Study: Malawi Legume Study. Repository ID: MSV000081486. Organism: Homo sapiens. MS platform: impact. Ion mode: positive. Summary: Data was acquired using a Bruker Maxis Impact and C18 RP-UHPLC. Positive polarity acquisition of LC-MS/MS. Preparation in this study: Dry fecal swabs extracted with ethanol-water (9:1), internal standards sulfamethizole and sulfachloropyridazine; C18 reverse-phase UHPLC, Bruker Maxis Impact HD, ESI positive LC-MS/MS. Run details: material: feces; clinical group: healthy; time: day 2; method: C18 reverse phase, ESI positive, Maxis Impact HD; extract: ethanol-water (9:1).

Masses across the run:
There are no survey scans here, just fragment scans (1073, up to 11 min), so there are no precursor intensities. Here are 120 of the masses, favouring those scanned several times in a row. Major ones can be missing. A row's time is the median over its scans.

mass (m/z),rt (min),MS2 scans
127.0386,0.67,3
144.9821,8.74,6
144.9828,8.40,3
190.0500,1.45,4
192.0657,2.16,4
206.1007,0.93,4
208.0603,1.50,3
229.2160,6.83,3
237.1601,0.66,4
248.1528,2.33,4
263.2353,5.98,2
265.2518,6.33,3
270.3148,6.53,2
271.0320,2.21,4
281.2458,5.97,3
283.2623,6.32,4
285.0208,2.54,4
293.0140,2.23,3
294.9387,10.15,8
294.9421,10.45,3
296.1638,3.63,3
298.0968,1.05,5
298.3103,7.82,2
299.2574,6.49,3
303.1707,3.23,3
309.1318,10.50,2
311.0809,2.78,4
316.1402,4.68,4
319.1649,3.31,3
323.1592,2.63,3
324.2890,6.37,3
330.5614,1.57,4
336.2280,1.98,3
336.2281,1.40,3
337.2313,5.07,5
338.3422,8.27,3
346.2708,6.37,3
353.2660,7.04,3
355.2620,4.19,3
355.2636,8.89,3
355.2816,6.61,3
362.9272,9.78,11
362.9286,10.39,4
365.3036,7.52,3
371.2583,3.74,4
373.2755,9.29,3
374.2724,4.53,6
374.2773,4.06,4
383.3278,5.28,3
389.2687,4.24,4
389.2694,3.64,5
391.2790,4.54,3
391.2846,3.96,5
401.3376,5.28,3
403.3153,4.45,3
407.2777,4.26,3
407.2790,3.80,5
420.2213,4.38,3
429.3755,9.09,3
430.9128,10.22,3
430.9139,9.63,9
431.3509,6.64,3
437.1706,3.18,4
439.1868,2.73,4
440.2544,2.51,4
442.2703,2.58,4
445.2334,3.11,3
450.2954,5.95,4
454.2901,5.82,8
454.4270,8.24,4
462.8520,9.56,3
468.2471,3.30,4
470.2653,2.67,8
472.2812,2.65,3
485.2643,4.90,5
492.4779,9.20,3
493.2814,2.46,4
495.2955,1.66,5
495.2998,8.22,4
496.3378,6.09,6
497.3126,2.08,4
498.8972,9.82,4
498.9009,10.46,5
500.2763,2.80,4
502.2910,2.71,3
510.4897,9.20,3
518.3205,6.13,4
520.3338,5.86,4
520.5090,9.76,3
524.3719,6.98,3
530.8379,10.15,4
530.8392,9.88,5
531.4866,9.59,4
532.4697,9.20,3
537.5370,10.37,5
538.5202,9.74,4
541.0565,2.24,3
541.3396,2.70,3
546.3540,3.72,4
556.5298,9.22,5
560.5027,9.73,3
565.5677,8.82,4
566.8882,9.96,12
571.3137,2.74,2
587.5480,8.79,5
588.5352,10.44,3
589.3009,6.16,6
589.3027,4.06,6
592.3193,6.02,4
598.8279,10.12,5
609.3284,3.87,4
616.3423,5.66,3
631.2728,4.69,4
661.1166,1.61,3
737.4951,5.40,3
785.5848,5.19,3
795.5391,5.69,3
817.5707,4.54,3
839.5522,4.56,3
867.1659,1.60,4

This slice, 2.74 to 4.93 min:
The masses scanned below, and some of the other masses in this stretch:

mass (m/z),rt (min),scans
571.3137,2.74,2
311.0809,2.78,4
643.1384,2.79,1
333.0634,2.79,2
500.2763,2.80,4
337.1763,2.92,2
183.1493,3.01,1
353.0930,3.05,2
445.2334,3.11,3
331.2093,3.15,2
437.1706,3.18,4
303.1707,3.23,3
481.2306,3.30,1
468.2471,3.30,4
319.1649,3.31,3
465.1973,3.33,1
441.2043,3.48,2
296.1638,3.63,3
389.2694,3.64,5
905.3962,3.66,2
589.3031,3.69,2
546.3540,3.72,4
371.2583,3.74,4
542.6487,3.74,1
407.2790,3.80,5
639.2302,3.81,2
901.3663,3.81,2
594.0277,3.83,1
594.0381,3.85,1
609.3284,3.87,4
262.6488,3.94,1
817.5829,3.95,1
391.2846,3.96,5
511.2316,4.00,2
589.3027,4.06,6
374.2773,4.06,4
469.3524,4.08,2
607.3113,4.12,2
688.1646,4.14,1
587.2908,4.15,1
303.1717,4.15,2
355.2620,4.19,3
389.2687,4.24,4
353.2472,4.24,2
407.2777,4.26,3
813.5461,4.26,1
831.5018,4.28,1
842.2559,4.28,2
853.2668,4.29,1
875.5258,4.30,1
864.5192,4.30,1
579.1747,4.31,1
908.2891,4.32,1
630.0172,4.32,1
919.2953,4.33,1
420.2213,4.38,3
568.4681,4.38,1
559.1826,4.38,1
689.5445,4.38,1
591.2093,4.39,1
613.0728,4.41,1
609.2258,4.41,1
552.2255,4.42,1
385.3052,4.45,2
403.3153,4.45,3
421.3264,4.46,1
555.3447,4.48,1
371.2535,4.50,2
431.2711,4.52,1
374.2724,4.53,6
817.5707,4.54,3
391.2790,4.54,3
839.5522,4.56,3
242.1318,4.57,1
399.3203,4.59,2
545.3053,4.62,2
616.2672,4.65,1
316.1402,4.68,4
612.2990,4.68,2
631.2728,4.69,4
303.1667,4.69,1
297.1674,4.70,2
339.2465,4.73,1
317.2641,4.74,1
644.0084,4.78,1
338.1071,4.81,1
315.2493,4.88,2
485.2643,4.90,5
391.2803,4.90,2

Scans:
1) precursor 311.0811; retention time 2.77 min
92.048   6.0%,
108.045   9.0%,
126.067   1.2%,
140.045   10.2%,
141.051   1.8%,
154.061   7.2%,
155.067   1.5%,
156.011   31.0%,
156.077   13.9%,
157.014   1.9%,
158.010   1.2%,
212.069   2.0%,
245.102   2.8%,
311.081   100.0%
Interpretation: Likely Sulfadimethoxine, COc1cc(NS(=O)(=O)c2ccc(N)cc2)nc(OC)n1 (C12H14N4O4S, [M+H]+).
Peak formulas, by exact mass: 92.048: C6H6N+ | 108.045: C6H6NO+ | 140.045: C5H6N3O2+ | 154.061: C6H8N3O2+ | 156.011: C6H6NO2S+ | 156.077: C6H10N3O2+ | 245.102: C12H13N4O2+ (H2O2S lost) | 311.081: C12H15N4O4S+ (precursor)
Chance of each structure for C12H14N4O4S [M+H]+: Sulfadimethoxine, COc1cc(NS(=O)(=O)c2ccc(N)cc2)nc(OC)n1 (0.77) | sulphamoprine, COc1cc(OC)nc(NS(=O)(=O)c2ccc(N)cc2)n1 (0.09) | Sulfadoxine, COc1ncnc(NS(=O)(=O)c2ccc(N)cc2)c1OC (0.05) | other (0.09)

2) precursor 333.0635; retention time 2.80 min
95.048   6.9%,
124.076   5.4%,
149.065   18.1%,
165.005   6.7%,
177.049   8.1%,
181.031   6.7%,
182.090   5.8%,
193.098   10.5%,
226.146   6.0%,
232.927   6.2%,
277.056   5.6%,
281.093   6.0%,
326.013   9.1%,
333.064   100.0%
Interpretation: Comes out with scan 1, and the two masses fit one molecule, C12H14N4O4S, as [M+H]+ there and [M+Na]+ here. The ion is then C12H14N4NaO4S+.

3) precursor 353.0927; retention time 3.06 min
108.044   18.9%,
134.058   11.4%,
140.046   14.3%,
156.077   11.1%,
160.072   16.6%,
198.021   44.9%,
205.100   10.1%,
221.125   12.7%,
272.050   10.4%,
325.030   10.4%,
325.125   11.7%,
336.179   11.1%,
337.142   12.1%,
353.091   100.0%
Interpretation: Tentative composition C14H17N4O5S+.
Peak formulas, by exact mass: 108.044: C6H6NO+ | 140.046: C5H6N3O2+ | 156.077: C6H10N3O2+ | 160.072: C5H10N3O3+ | 272.050: C13H10N3O2S+ | 353.091: C14H17N4O5S+ (precursor)

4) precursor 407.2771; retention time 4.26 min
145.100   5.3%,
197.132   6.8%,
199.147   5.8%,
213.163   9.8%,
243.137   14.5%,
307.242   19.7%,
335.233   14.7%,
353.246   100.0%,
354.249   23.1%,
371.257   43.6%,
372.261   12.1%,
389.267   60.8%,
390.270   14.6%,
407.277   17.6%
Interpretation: [M+H]+ of C24H38O5. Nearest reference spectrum 3-alpha-7-beta-12-keto, CC(CCC(=O)O)C1CCC2C3C(O)CC4CC(O)CCC4(C)C3CC(=O)C12C; the fit is partial, so an isomer is as likely. The spectrum does not separate it from 7-Ketodeoxycholic acid (CC(CCC(=O)O)C1CCC2C3C(=O)CC4CC(O)CCC4(C)C3CC(O)C12C).
Peak formulas, by exact mass: 197.132: C15H17+ | 199.147: C15H19+ | 213.163: C16H21+ | 307.242: C23H31+ | 353.246: C24H33O2+ (3 H2O lost) | 371.257: C24H35O3+ (2 H2O lost) | 389.267: C24H37O4+ (H2O lost) | 407.277: C24H39O5+ (precursor)

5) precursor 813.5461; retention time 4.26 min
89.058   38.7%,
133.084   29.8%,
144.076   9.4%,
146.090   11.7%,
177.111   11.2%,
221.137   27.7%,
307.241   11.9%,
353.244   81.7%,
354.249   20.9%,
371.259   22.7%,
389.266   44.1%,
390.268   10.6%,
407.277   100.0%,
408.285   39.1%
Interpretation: Elutes with scan 4, and the two masses fit one molecule, C24H38O5, as [M+H]+ there and [2M+H]+ here. The ion is then C48H77O10+.
Peak formulas, by exact mass: 307.241: C23H31+ | 371.259: C24H35O3+ | 389.266: C24H37O4+

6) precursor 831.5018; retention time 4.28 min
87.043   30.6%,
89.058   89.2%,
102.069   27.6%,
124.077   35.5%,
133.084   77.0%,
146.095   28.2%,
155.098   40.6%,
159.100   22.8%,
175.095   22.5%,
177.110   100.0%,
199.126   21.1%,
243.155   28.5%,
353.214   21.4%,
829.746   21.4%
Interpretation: Fragments with one fitting formula: 124.077 C7H10NO+, 87.043 C4H7O2+. Formula: undetermined. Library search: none.

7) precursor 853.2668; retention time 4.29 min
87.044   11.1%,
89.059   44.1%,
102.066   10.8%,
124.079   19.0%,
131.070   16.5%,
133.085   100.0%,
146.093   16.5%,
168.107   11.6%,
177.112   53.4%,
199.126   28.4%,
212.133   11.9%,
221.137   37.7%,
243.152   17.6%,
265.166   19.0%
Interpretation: Fragments with one fitting formula: 89.059 C4H9O2+, 87.044 C4H7O2+. Formula: undetermined. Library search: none.

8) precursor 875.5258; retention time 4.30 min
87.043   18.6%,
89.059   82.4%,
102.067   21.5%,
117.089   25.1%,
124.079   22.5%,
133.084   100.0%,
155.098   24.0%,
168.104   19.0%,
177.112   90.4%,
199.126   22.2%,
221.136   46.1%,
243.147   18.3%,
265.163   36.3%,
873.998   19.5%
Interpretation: Fragments with one fitting formula: 89.059 C4H9O2+, 87.043 C4H7O2+. Formula: undetermined. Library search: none.

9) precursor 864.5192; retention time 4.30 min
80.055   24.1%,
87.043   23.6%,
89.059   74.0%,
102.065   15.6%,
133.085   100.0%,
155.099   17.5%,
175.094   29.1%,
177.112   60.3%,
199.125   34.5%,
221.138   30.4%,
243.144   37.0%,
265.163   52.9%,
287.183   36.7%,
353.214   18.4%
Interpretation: Fragments with one fitting formula: 102.065 C3H8N3O+, 89.059 C4H9O2+, 87.043 C4H7O2+. Formula: undetermined. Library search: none.

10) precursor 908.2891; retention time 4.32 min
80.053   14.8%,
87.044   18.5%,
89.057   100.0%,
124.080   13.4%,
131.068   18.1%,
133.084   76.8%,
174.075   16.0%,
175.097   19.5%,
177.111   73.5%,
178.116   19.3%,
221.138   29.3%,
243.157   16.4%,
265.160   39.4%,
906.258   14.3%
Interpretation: Fragments with one fitting formula: 87.044 C4H7O2+. Formula: undetermined. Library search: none.

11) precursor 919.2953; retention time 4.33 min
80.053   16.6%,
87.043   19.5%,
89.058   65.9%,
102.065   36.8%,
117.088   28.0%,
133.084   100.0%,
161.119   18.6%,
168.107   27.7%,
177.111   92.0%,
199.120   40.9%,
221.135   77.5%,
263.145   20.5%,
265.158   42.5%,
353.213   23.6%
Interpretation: Fragments with one fitting formula: 102.065 C3H8N3O+, 87.043 C4H7O2+. Formula: undetermined. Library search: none.

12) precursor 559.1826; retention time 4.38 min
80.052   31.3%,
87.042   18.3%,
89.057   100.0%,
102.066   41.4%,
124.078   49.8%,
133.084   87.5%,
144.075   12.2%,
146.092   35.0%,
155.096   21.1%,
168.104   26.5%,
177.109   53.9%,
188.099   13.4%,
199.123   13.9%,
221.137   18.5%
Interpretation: Fragments with one fitting formula: 146.092 C5H12N3O2+, 102.066 C3H8N3O+. Formula: undetermined. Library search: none.

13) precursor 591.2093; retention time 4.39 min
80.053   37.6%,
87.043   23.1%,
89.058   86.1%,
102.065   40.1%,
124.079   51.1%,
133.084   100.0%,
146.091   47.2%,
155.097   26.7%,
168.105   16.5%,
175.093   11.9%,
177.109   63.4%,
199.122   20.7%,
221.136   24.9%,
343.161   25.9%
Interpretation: Fragments with one fitting formula: 102.065 C3H8N3O+. Formula: undetermined. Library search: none.

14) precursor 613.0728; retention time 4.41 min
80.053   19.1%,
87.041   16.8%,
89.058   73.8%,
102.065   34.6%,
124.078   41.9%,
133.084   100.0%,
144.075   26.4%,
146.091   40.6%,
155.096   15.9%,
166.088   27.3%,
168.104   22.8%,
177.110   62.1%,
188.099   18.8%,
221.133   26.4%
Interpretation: Fragments with one fitting formula: 146.091 C5H12N3O2+, 102.065 C3H8N3O+. Formula: undetermined. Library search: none.

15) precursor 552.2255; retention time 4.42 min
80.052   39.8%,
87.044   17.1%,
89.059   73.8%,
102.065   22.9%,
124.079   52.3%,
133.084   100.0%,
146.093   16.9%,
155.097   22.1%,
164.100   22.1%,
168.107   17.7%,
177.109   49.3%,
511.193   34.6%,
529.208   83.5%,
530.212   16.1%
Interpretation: Fragments with one fitting formula: 89.059 C4H9O2+, 87.044 C4H7O2+. Formula: undetermined. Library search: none.

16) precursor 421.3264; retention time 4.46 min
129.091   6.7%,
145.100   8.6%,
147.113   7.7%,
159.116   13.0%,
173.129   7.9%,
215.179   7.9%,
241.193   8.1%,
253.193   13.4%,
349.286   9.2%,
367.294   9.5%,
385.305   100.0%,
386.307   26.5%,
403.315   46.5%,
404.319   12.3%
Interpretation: Tentative composition C21H45N2O6+. This ion alone may not settle the call.
Peak formulas, by exact mass: 129.091: C7H13O2+ | 147.113: C6H15N2O2+ | 159.116: C12H15+ | 173.129: C8H17N2O2+ | 215.179: C16H23+ | 349.286: C21H37N2O2+ | 367.294: C21H39N2O3+ (3 H2O lost) | 385.305: C21H41N2O4+ (2 H2O lost) | 403.315: C21H43N2O5+ (H2O lost)

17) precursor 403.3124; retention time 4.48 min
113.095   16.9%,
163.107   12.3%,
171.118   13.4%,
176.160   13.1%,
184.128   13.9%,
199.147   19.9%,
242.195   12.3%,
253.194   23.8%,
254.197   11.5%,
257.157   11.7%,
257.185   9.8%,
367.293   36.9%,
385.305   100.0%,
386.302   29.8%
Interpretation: Losses from the precursor: 2 H2O to 367.293. Fragments with one fitting formula: 163.107 C6H15N2O3+. Formula: undetermined. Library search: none.

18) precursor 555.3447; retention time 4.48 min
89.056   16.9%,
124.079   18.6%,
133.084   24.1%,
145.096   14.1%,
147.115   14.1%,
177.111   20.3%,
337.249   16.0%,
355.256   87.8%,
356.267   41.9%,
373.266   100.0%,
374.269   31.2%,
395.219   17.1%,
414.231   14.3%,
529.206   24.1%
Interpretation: Fragments with one fitting formula: 145.096 C6H13N2O2+. Formula: undetermined. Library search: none.

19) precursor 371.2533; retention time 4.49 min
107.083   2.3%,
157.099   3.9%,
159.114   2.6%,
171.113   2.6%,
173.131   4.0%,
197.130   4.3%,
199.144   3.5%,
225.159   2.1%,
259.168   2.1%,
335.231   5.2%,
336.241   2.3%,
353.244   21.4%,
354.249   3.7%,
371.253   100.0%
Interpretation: Tentative composition C22H36NaO3+. A better scan would help confirm this.
Peak formulas, by exact mass: 353.244: C22H34NaO2+ (H2O lost) | 371.253: C22H36NaO3+ (precursor)

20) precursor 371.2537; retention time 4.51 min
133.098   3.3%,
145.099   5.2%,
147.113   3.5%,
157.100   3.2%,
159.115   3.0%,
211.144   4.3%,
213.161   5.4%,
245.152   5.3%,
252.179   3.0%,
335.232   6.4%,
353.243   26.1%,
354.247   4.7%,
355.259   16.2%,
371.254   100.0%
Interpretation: Tentative composition C19H35N2O5+. A better scan would help confirm this.
Peak formulas, by exact mass: 133.098: C5H13N2O2+ | 147.113: C6H15N2O2+ | 157.100: C12H13+ | 211.144: C11H19N2O2+ | 213.161: C11H21N2O2+ | 245.152: C16H21O2+ | 252.179: C11H26NO5+ | 335.232: C19H31N2O3+ (2 H2O lost) | 353.243: C19H33N2O4+ (H2O lost) | 371.254: C19H35N2O5+ (precursor)

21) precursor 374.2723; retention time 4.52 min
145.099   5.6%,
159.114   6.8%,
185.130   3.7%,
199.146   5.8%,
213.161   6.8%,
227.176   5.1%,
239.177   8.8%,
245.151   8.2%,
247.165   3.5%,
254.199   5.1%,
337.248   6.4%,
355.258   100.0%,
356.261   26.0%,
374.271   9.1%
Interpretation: Tentative composition C23H36NO3+. A better scan would help confirm this. Much of the strong signal is not assigned to this ion.

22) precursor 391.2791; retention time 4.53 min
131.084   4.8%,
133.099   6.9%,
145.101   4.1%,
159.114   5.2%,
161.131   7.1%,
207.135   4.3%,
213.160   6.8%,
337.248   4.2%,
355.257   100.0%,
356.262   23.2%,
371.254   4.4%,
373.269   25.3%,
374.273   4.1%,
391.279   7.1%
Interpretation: Losses from the precursor: H2O to 373.269, 2 H2O to 355.257. Formula candidates: C19H39N2O6+, score 0.40. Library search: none.

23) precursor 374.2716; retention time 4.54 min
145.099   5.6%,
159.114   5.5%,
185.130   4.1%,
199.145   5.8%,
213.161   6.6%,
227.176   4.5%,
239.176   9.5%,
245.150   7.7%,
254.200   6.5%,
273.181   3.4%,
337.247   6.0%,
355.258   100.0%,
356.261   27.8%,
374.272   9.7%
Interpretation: Tentative composition C23H36NO3+. A better scan would help confirm this. Much of the strong signal is not assigned to this ion.

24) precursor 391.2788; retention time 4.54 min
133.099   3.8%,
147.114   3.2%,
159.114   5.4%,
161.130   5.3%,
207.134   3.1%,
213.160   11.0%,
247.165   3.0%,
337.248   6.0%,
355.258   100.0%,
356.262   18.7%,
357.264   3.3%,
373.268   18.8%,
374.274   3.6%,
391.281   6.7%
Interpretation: Losses from the precursor: H2O to 373.268, 2 H2O to 355.258. Formula candidates: C19H39N2O6+, score 0.30. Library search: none.

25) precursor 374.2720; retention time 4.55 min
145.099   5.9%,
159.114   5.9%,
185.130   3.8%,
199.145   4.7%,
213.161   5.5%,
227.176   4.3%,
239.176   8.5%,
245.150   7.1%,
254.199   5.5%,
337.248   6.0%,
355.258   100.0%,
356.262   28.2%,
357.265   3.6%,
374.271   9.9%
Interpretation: Tentative composition C23H36NO3+. A better scan would help confirm this. Much of the strong signal is not assigned to this ion.

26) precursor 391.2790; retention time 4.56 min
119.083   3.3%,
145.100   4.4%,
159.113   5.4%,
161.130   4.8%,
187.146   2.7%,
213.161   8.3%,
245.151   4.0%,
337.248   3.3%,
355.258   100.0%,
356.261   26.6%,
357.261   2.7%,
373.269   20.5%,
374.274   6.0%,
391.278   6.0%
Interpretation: Losses from the precursor: H2O to 373.269, 2 H2O to 355.258. Formula candidates: C19H39N2O6+, score 0.38. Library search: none.

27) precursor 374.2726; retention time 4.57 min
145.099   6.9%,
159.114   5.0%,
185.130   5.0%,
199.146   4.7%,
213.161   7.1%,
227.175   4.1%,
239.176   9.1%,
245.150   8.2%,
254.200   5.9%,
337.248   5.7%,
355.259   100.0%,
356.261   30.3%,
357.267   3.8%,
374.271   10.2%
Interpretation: Tentative composition C23H36NO3+. A better scan would help confirm this. Much of the strong signal is not assigned to this ion.

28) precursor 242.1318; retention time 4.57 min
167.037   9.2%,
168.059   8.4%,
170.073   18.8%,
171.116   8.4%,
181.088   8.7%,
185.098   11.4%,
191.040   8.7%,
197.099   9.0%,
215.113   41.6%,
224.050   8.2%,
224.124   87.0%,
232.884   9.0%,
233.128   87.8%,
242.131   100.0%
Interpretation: Formula: undetermined. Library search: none.

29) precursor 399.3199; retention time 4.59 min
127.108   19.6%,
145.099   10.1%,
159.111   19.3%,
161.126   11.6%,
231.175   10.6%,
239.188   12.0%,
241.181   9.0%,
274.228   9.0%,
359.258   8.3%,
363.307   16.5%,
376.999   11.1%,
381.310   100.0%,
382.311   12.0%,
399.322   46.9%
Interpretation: Losses from the precursor: H2O to 381.310. Formula candidates: C22H43N2O4+, score 0.67. The first would be C22H42N2O4 as [M+H]+. Assuming C22H43N2O4+: peaks explained: 381.310 C22H41N2O3+, 241.181 C14H25O3+. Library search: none.

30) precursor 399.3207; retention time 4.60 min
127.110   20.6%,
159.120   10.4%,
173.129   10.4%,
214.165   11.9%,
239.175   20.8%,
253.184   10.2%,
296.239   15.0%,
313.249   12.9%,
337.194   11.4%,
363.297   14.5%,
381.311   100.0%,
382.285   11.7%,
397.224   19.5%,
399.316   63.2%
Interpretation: Losses from the precursor: H2O to 381.311, 2 H2O to 363.297. Formula candidates: C22H43N2O4+, score 0.88. The first would be C22H42N2O4 as [M+H]+. Assuming C22H43N2O4+: assigned ions: 381.311 C22H41N2O3+, 313.249 C17H33N2O3+, 296.239 C21H30N+, 239.175 C13H23N2O2+, 173.129 C8H17N2O2+. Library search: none.

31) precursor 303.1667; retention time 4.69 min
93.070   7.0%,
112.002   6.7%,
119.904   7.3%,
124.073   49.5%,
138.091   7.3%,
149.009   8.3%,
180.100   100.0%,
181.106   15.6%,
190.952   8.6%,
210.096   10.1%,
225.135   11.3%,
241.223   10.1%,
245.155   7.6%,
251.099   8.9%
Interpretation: Fragments with one fitting formula: 112.002 C4H2NO3+, 93.070 C7H9+. Formula candidates: C12H23N4O5+, score 0.18. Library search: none.

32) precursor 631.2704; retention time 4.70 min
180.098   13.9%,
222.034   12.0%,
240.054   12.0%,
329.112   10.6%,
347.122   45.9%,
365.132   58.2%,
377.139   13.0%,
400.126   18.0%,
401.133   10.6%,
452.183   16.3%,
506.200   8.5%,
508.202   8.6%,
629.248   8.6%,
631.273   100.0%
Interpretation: Formula candidates: C28H43N2O14+, score 0.08. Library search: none.

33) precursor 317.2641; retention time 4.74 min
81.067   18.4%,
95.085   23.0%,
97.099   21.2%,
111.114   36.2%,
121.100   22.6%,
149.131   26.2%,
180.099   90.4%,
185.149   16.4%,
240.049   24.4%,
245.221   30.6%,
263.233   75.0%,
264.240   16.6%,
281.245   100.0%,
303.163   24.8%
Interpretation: Losses from the precursor: 2 H2O to 281.245, 3 H2O to 263.233. Formula: undetermined. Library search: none.

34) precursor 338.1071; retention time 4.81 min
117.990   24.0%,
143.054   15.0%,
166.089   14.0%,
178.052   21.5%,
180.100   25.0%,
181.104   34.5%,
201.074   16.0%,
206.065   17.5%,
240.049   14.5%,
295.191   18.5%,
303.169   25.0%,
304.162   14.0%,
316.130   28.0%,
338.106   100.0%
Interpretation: Losses from the precursor: C5H8O4 to 206.065. Formula: undetermined. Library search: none.

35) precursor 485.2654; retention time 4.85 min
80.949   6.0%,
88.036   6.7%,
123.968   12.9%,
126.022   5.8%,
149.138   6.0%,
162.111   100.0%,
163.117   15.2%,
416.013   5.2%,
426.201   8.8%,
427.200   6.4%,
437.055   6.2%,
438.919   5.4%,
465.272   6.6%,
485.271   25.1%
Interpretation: Tentative composition C23H43NaO7P+. This ion alone may not settle the call. Much of the strong signal is not assigned to this ion.

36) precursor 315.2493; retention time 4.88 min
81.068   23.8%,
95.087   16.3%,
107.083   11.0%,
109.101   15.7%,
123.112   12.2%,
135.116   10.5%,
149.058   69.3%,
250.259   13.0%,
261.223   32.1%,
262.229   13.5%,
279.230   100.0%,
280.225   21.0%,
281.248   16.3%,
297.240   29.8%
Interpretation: Losses from the precursor: H2O to 297.240, 2 H2O to 279.230. Formula: undetermined. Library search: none.

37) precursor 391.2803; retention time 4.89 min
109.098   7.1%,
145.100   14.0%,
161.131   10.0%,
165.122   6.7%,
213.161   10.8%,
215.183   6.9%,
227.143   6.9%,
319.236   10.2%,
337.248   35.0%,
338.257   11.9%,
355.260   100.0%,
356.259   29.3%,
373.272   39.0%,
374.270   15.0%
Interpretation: Losses from the precursor: 2 H2O to 355.260, 3 H2O to 337.248. Formula candidates: C19H39N2O6+, score 0.62. The first would be C19H38N2O6 as [M+H]+. Assuming C19H39N2O6+: peaks explained: 373.272 C19H37N2O5+, 355.260 C19H35N2O4+, 337.248 C19H33N2O3+, 213.161 C11H21N2O2+, 161.131 C12H17+, 145.100 C11H13+. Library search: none.

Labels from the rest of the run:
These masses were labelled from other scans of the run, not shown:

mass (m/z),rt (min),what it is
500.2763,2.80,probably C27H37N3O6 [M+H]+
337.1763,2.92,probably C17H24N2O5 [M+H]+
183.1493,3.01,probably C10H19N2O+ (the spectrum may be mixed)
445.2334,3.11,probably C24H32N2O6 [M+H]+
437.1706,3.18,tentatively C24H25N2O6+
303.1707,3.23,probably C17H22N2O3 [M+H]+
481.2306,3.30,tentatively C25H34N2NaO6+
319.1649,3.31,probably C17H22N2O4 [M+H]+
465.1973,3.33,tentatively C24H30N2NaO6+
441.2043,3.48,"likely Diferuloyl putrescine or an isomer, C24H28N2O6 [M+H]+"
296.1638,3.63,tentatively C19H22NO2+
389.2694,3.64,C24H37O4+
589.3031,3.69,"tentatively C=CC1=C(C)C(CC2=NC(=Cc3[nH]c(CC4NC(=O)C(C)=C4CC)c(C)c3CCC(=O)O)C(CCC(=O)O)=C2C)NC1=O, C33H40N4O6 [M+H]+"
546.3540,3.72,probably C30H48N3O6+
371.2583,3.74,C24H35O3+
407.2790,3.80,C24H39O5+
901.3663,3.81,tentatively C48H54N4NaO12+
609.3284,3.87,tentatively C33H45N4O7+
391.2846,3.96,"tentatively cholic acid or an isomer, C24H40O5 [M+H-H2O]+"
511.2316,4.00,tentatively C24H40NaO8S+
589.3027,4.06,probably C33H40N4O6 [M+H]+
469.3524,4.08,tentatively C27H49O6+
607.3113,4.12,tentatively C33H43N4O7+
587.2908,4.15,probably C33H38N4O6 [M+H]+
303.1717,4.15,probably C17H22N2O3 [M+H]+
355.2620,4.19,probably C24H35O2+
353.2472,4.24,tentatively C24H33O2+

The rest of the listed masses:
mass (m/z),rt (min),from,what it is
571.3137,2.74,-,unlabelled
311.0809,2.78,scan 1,"likely Sulfadimethoxine, C12H14N4O4S [M+H]+, often an added standard"
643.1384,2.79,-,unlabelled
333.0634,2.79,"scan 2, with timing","probably [M+Na]+ of the molecule that gives 311.0809 (likely Sulfadimethoxine), often an added standard"
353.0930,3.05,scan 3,tentatively C14H17N4O5S+
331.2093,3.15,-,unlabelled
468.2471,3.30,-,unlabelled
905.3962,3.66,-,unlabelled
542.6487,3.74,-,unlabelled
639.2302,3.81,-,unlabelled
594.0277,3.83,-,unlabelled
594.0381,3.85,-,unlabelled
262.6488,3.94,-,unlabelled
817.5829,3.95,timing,probably [2M+H]+ of the molecule that gives 391.2846 (tentatively cholic acid or an isomer)
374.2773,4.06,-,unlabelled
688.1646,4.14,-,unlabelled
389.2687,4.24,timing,probably [M+H-H2O]+ of the molecule that gives 407.2777 (tentatively 3-alpha-7-beta-12-keto or an isomer)
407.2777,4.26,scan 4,"tentatively 3-alpha-7-beta-12-keto or an isomer, C24H38O5 [M+H]+"
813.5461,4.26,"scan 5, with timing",probably [2M+H]+ of the molecule that gives 407.2777 (tentatively 3-alpha-7-beta-12-keto or an isomer)
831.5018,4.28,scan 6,unlabelled
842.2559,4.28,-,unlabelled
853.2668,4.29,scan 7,unlabelled
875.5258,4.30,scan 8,unlabelled
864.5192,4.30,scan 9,unlabelled
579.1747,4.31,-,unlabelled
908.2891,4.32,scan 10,unlabelled
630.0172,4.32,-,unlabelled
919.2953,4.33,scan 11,unlabelled
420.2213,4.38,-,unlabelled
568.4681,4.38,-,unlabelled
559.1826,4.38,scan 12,unlabelled
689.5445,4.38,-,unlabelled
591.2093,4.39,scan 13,unlabelled
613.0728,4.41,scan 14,unlabelled
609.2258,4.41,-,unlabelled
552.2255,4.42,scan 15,unlabelled
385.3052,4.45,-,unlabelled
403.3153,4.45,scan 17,unlabelled
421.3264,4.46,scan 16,tentatively C21H45N2O6+
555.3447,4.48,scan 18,unlabelled
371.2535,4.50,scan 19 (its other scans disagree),tentatively C22H36NaO3+
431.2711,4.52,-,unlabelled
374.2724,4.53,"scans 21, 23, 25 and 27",tentatively C23H36NO3+ (the spectrum may be mixed)
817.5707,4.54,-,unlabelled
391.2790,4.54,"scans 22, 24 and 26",unlabelled
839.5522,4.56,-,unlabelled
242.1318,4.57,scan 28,unlabelled
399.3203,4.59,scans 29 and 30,unlabelled
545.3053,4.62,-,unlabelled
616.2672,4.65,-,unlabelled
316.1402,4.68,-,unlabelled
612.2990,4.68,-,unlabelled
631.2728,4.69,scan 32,unlabelled
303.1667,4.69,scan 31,unlabelled
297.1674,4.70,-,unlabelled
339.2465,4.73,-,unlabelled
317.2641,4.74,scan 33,unlabelled
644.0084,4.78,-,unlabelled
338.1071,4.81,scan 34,unlabelled
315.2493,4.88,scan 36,unlabelled
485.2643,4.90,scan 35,tentatively C23H43NaO7P+ (the spectrum may be mixed)
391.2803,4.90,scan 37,unlabelled

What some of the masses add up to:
- At 2.78 min, 2 masses probably come from one molecule, likely Sulfadimethoxine (C12H14N4O4S), often an added standard: 311.0809 [M+H]+ and 333.0634 [M+Na]+.
- At 3.96 min, 2 masses probably come from one molecule, tentatively cholic acid or an isomer (C24H40O5): 391.2846 [M+H-H2O]+ and 817.5829 [2M+H]+.
- At 4.26 min, 3 masses probably come from one molecule, tentatively 3-alpha-7-beta-12-keto or an isomer (C24H38O5): 407.2777 [M+H]+, 389.2687 [M+H-H2O]+ and 813.5461 [2M+H]+.